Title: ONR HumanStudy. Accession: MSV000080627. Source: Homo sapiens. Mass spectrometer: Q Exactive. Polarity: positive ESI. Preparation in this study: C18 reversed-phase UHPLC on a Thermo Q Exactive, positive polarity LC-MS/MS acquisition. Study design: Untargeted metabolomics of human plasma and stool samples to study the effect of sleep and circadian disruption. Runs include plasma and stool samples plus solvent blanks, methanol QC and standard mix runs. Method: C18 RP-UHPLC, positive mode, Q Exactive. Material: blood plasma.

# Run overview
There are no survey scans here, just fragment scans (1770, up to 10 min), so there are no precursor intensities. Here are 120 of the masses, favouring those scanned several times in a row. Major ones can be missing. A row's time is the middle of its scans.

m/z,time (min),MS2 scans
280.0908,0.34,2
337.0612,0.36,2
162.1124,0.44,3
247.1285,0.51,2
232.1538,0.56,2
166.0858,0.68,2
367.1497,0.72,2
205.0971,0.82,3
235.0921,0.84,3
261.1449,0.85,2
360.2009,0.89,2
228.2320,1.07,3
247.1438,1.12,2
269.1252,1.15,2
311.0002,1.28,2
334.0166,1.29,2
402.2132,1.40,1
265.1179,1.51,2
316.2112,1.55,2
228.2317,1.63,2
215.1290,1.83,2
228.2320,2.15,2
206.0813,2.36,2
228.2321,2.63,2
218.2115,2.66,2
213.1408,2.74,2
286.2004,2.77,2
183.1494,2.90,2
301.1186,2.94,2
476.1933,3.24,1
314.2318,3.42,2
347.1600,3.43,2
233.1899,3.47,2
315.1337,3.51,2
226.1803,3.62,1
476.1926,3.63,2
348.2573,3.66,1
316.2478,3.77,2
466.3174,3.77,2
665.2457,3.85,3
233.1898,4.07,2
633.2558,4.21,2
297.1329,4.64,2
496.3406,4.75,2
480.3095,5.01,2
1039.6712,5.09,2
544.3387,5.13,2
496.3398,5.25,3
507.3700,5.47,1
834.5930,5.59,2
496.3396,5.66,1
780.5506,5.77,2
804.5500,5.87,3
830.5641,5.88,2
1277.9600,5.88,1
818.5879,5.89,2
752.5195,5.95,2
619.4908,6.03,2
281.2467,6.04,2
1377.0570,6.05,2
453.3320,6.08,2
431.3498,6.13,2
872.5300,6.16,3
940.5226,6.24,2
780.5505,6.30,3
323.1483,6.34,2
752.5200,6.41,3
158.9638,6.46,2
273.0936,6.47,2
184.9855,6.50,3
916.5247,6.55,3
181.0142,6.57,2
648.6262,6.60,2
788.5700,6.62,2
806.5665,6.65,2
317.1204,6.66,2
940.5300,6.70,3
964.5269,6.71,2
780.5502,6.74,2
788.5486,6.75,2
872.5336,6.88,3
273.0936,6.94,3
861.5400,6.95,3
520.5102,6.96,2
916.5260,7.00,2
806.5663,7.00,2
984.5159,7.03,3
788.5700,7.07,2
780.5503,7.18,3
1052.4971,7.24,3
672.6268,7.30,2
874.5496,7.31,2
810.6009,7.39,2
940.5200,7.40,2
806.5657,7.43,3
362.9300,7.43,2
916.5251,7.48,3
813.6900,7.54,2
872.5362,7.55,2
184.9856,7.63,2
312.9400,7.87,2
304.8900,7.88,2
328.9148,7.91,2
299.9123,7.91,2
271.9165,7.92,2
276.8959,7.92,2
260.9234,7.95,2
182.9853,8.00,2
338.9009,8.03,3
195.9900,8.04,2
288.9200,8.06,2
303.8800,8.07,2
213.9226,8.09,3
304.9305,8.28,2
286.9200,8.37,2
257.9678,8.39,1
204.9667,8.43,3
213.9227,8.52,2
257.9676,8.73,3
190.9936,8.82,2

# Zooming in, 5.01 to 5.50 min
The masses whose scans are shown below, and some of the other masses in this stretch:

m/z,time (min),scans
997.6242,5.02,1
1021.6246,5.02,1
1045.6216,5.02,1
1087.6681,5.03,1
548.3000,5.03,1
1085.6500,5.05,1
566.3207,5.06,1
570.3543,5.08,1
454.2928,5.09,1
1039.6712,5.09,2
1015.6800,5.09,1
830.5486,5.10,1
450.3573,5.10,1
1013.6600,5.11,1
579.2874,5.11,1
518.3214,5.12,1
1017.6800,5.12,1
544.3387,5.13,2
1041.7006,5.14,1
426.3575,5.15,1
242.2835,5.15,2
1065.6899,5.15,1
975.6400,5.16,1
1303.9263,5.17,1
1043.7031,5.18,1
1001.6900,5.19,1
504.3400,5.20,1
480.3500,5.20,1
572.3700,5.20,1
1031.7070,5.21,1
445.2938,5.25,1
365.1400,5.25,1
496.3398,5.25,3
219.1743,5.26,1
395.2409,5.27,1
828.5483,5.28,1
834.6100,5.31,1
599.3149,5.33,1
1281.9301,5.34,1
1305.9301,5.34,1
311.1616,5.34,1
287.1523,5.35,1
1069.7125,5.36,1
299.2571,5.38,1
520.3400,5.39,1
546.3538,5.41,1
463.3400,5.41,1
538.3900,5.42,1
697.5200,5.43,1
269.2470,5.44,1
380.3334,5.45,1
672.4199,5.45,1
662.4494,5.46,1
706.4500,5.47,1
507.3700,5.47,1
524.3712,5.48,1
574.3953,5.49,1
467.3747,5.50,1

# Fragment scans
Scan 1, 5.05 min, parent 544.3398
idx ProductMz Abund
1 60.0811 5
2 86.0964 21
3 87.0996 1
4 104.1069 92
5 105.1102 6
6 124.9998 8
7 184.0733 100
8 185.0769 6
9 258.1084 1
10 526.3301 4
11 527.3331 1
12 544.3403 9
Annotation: Fragments are those of a lysophosphatidylcholine. Mass fits LPC 20:4, C28H50NO7P, as [M+H]+.

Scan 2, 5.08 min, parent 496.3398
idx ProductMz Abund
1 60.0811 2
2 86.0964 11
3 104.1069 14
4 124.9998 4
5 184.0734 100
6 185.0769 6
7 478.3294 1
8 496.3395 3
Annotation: Peaks explained: 184.0734 C5H15NO4P+, 124.9998 C2H6O4P+, 104.1069 C5H14NO+, 86.0964 C5H12N+. Level 3: LPC 16:0 | C24H50NO7P | [M+H]+.

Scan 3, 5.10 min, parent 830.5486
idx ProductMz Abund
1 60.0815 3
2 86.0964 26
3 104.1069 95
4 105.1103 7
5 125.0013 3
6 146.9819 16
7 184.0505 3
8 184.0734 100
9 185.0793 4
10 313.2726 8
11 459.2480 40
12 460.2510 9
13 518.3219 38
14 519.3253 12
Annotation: Fragments: 104.1069 C5H14NO+, 86.0964 C5H12N+. Best ion formula, uncertain: C42H82NNaO11P+. Confidence 0.78.

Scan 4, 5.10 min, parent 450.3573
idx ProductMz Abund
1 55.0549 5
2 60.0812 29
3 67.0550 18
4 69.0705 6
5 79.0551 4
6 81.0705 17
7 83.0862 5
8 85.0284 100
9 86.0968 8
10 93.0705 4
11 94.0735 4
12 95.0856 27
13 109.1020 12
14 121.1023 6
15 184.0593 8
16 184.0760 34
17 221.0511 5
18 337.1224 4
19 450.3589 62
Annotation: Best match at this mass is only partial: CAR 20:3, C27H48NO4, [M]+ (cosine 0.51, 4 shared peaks). Tentative formulas, best first: C27H48NO4+, score 0.87. Top candidate: [M+H]+ of C27H47NO4. By mass alone: 95.0856 C7H11+, 85.0284 C4H5O2+, 81.0705 C6H9+, 67.0550 C5H7+, 60.0812 C3H10N+. Possible markers: 85.0284 (the acylcarnitine marker).

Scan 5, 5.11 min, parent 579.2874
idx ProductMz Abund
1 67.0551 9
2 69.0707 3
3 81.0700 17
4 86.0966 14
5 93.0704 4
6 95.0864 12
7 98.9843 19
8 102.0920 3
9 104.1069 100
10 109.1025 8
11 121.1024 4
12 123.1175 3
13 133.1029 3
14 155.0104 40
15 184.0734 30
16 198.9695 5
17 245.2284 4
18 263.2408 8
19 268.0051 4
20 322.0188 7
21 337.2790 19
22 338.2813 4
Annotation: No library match. Formula: undetermined. By mass alone: 104.1069 C5H14NO+, 95.0864 C7H11+, 86.0966 C5H12N+, 81.0700 C6H9+, 67.0551 C5H7+. Possible markers: 104.1069 (choline).

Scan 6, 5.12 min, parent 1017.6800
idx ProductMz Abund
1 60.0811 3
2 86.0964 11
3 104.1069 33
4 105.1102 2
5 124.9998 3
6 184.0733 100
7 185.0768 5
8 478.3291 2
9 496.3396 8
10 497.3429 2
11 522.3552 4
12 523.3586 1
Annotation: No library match. Formula: undetermined. By mass alone: 104.1069 C5H14NO+, 86.0964 C5H12N+. Possible markers: 104.1069 (choline).

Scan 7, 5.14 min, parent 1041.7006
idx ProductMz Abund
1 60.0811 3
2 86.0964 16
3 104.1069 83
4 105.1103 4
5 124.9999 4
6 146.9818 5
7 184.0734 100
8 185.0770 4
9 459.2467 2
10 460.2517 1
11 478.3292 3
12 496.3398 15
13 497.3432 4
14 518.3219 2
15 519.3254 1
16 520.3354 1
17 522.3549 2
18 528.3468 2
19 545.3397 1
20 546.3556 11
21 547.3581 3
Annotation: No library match. Formula: undetermined. By mass alone: 104.1069 C5H14NO+, 86.0964 C5H12N+. Possible markers: 104.1069 (choline).

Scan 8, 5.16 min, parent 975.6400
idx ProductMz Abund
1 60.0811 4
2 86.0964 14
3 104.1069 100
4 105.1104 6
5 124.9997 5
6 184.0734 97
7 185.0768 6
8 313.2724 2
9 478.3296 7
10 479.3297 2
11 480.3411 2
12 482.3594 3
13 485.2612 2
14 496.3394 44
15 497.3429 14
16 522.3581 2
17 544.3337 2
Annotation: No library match. Formula: undetermined. By mass alone: 104.1069 C5H14NO+, 86.0964 C5H12N+. Possible markers: 104.1069 (choline).

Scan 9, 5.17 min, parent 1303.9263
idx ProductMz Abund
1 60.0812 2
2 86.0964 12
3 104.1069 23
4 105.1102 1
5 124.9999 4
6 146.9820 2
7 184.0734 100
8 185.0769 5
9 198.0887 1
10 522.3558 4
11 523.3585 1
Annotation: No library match. Formula: undetermined. By mass alone: 104.1069 C5H14NO+, 86.0964 C5H12N+. Possible markers: 104.1069 (choline).

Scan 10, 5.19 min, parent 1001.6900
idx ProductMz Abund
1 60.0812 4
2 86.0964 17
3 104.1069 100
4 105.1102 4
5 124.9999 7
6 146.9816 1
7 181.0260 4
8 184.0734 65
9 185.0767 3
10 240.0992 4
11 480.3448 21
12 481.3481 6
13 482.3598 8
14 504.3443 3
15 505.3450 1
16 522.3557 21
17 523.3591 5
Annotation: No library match. Formula: undetermined. By mass alone: 104.1069 C5H14NO+, 86.0964 C5H12N+. Possible markers: 104.1069 (choline).

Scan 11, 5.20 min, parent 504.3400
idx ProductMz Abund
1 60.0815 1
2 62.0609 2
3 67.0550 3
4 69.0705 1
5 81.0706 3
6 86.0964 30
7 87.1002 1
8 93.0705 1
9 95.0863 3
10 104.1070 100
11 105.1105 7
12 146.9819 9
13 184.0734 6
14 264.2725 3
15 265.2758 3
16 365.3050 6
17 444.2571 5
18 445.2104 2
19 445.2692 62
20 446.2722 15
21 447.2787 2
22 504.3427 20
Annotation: Fragments: 445.2692 C21H43NaO6P+, 104.1070 C5H14NO+, 86.0964 C5H12N+. Tentatively the lipid LPC O-16:0 (C24H52NO6P, [M+Na]+). Confidence 0.63.

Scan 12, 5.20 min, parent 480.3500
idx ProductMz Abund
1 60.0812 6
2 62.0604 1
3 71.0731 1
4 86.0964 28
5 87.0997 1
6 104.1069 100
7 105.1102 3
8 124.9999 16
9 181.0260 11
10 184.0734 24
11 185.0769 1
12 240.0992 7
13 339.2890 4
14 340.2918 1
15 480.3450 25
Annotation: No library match. Formula: undetermined. By mass alone: 104.1069 C5H14NO+, 86.0964 C5H12N+, 60.0812 C3H10N+. Possible markers: 104.1069 (choline).

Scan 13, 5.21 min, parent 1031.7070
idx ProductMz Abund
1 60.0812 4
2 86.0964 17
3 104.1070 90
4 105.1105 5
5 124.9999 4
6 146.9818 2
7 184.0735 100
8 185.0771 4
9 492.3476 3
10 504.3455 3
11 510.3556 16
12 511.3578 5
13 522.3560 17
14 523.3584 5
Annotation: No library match. Formula: undetermined. By mass alone: 104.1070 C5H14NO+, 86.0964 C5H12N+. Possible markers: 104.1070 (choline).

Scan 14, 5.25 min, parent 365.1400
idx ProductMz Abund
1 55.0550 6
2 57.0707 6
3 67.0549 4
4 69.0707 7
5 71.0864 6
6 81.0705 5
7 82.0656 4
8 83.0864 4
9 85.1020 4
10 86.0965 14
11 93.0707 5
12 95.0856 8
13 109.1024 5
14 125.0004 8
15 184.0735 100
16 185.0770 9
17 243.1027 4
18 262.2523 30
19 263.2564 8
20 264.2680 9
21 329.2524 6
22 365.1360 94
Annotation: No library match. Formula: undetermined. By mass alone: 95.0856 C7H11+, 86.0965 C5H12N+, 71.0864 C5H11+, 69.0707 C5H9+, 57.0707 C4H9+.

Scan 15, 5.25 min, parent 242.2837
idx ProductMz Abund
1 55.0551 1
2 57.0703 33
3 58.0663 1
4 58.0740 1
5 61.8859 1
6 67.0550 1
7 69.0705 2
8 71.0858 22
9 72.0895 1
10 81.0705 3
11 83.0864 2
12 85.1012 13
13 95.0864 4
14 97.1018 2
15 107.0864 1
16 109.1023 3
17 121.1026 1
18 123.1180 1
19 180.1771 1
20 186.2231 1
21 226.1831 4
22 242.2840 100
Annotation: Fragment formulas: 97.1018 C7H13+, 85.1012 C6H13+, 83.0864 C6H11+, 71.0858 C5H11+, 69.0705 C5H9+, 57.0703 C4H9+. Composition C16H36N+; not identified further. Confidence 1.00.

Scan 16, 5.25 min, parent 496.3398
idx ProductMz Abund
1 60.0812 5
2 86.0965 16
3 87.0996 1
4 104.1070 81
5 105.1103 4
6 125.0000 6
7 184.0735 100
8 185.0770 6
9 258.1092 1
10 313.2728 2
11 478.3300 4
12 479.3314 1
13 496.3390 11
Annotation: lysophosphatidylcholine; LPC 16:0; C24H50NO7P; [M+H]+.

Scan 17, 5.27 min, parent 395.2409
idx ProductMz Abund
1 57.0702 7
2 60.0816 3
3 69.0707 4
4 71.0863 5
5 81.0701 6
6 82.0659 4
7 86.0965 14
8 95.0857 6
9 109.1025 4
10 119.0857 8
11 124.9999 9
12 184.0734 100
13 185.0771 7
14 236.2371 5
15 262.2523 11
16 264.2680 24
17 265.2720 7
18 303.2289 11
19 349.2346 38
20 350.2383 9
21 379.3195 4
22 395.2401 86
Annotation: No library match. Formula: undetermined. Neutral losses: CH2O2 to 349.2346. By mass alone: 119.0857 C9H11+, 95.0857 C7H11+, 86.0965 C5H12N+, 81.0701 C6H9+, 57.0702 C4H9+.

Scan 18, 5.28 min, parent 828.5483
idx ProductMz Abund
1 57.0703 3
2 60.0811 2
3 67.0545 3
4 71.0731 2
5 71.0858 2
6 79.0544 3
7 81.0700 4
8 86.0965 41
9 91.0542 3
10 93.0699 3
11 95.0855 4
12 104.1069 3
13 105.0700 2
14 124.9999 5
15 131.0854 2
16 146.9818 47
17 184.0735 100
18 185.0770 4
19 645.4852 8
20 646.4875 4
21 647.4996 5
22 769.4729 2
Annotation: Best ion formula, uncertain: C46H80NNaO8P+. Confidence 0.85. Class: Glycerophospholipids.

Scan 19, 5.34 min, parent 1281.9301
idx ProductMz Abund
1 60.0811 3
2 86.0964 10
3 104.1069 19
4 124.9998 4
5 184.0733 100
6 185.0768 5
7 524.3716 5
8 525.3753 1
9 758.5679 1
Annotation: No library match. Formula: undetermined. By mass alone: 104.1069 C5H14NO+, 86.0964 C5H12N+. Possible markers: 104.1069 (choline).

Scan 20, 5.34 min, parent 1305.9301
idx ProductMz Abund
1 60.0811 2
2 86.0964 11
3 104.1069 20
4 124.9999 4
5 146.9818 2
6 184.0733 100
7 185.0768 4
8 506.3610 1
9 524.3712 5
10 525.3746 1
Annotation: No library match. Formula: undetermined. By mass alone: 104.1069 C5H14NO+, 86.0964 C5H12N+. Possible markers: 104.1069 (choline).

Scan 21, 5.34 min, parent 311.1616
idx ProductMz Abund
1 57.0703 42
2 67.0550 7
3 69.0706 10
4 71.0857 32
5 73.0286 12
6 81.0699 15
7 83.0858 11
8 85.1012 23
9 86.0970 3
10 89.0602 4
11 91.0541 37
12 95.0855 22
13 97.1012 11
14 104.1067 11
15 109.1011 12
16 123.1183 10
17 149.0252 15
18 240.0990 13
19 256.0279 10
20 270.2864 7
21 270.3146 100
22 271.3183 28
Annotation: Best ion formula, uncertain: C20H23O3+. This spectrum alone may not be enough to confirm it. Confidence 0.72.

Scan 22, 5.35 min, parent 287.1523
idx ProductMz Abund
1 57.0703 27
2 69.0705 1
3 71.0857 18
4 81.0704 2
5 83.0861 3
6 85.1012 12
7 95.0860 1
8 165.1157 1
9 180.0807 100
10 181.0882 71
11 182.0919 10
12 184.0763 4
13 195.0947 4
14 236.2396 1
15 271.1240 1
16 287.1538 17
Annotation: Best ion formula, uncertain: C20H19N2+. A better scan would help confirm this. Confidence 0.65.

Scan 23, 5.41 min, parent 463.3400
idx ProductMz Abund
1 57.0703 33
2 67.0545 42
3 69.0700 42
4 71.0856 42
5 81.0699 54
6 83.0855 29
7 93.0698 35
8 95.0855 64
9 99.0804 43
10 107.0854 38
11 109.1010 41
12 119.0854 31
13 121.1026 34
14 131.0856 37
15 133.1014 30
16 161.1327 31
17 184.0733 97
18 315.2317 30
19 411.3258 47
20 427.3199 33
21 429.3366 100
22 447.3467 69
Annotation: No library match. Tentative formulas, best first: C28H47O5+, score 0.48. Neutral losses: 2 H2O to 427.3199. By mass alone: 95.0855 C7H11+, 81.0699 C6H9+, 71.0856 C5H11+, 69.0700 C5H9+, 67.0545 C5H7+.

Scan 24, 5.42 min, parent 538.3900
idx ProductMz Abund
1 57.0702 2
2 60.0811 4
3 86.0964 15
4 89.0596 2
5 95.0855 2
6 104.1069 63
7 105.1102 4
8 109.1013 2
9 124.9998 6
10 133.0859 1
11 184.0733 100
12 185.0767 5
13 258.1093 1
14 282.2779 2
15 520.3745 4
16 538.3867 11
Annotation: Tentatively the lipid LPC 19:0 (C27H56NO7P, [M+H]+). Confidence 0.56.

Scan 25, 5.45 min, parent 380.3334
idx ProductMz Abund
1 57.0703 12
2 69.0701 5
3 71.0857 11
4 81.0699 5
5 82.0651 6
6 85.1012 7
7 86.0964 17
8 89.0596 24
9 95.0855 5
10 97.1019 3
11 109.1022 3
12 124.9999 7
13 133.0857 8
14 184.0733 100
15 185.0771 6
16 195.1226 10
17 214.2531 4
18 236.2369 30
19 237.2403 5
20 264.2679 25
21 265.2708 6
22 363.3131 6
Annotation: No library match. Formula: undetermined. By mass alone: 89.0596 C4H9O2+, 86.0964 C5H12N+, 85.1012 C6H13+, 71.0857 C5H11+, 57.0703 C4H9+. Possible markers: 89.0596 (polyethylene glycol unit).

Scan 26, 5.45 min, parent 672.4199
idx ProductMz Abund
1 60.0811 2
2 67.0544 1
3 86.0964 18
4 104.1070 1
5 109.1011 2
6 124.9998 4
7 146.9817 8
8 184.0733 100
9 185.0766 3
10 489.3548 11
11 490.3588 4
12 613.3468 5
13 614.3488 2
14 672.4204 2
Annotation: Best ion formula, uncertain: C33H64NNaO9P+. Confidence 0.63.

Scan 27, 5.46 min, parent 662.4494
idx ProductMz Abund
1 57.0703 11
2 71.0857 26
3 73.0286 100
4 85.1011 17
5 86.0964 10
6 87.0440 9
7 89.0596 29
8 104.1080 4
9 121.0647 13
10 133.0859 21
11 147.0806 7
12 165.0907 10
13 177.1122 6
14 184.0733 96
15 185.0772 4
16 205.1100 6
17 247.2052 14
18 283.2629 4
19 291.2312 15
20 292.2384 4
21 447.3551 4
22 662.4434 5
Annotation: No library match. Formula: undetermined. By mass alone: 89.0596 C4H9O2+, 85.1011 C6H13+, 73.0286 C3H5O2+, 71.0857 C5H11+, 57.0703 C4H9+. Possible markers: 89.0596 (polyethylene glycol unit).

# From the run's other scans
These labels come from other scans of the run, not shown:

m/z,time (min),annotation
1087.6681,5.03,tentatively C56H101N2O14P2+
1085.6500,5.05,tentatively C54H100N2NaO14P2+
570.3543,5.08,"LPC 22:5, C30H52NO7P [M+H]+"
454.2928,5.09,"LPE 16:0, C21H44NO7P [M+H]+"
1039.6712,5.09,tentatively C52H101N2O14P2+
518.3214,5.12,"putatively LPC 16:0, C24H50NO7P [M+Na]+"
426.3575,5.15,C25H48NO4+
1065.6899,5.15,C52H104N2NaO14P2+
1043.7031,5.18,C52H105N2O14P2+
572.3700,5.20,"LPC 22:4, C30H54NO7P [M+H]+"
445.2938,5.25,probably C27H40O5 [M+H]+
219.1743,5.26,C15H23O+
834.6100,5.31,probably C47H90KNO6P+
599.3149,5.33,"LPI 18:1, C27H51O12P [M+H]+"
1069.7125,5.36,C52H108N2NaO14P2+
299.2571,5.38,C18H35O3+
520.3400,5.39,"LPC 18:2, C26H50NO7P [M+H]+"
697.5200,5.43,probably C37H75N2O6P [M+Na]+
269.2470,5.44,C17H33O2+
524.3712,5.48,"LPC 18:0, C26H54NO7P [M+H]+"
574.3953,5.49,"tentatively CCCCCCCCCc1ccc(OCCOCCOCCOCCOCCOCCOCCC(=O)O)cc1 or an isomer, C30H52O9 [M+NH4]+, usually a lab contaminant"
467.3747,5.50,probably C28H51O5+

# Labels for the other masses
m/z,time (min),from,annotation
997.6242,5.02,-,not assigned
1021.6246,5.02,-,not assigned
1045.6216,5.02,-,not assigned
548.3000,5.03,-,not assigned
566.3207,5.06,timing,probably [M+Na]+ of the molecule that gives 544.3387 (LPC 20:4)
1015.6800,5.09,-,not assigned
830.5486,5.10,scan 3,tentatively C42H82NNaO11P+
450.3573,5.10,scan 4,not assigned
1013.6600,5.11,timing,probably [2M+Na]+ of the molecule that gives 518.3214 (putatively LPC 16:0)
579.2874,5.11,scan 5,not assigned
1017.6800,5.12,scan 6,not assigned
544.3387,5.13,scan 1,"LPC 20:4, C28H50NO7P [M+H]+"
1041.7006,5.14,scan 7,not assigned
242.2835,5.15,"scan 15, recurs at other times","C16H36N+ (perhaps background, or a peak's tail)"
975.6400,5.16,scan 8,not assigned
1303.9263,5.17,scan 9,not assigned
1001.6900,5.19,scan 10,not assigned
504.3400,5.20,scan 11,"tentatively LPC O-16:0, C24H52NO6P [M+Na]+"
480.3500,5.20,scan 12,not assigned
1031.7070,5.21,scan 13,not assigned
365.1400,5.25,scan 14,not assigned
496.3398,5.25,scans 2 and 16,"LPC 16:0, C24H50NO7P [M+H]+"
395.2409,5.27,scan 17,not assigned
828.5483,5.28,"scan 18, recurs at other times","tentatively C46H80NNaO8P+ (perhaps background, or a peak's tail)"
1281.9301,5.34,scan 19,not assigned
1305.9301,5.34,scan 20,not assigned
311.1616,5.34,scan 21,tentatively C20H23O3+
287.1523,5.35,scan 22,tentatively C20H19N2+
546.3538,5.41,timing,probably [M+Na]+ of the molecule that gives 524.3712 (LPC 18:0)
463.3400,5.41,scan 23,not assigned
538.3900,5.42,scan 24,"tentatively LPC 19:0, C27H56NO7P [M+H]+"
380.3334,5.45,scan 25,not assigned
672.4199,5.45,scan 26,tentatively C33H64NNaO9P+
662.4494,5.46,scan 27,not assigned
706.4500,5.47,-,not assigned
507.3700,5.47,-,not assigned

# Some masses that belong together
- At 5.12 min, 2 masses probably come from one molecule, putatively LPC 16:0 (C24H50NO7P): 518.3214 [M+Na]+ and 1013.6600 [2M+Na]+.
- At 5.13 min, 2 masses probably come from one molecule, LPC 20:4 (C28H50NO7P): 544.3387 [M+H]+ and 566.3207 [M+Na]+.
- At 5.48 min, 2 masses probably come from one molecule, LPC 18:0 (C26H54NO7P): 524.3712 [M+H]+ and 546.3538 [M+Na]+.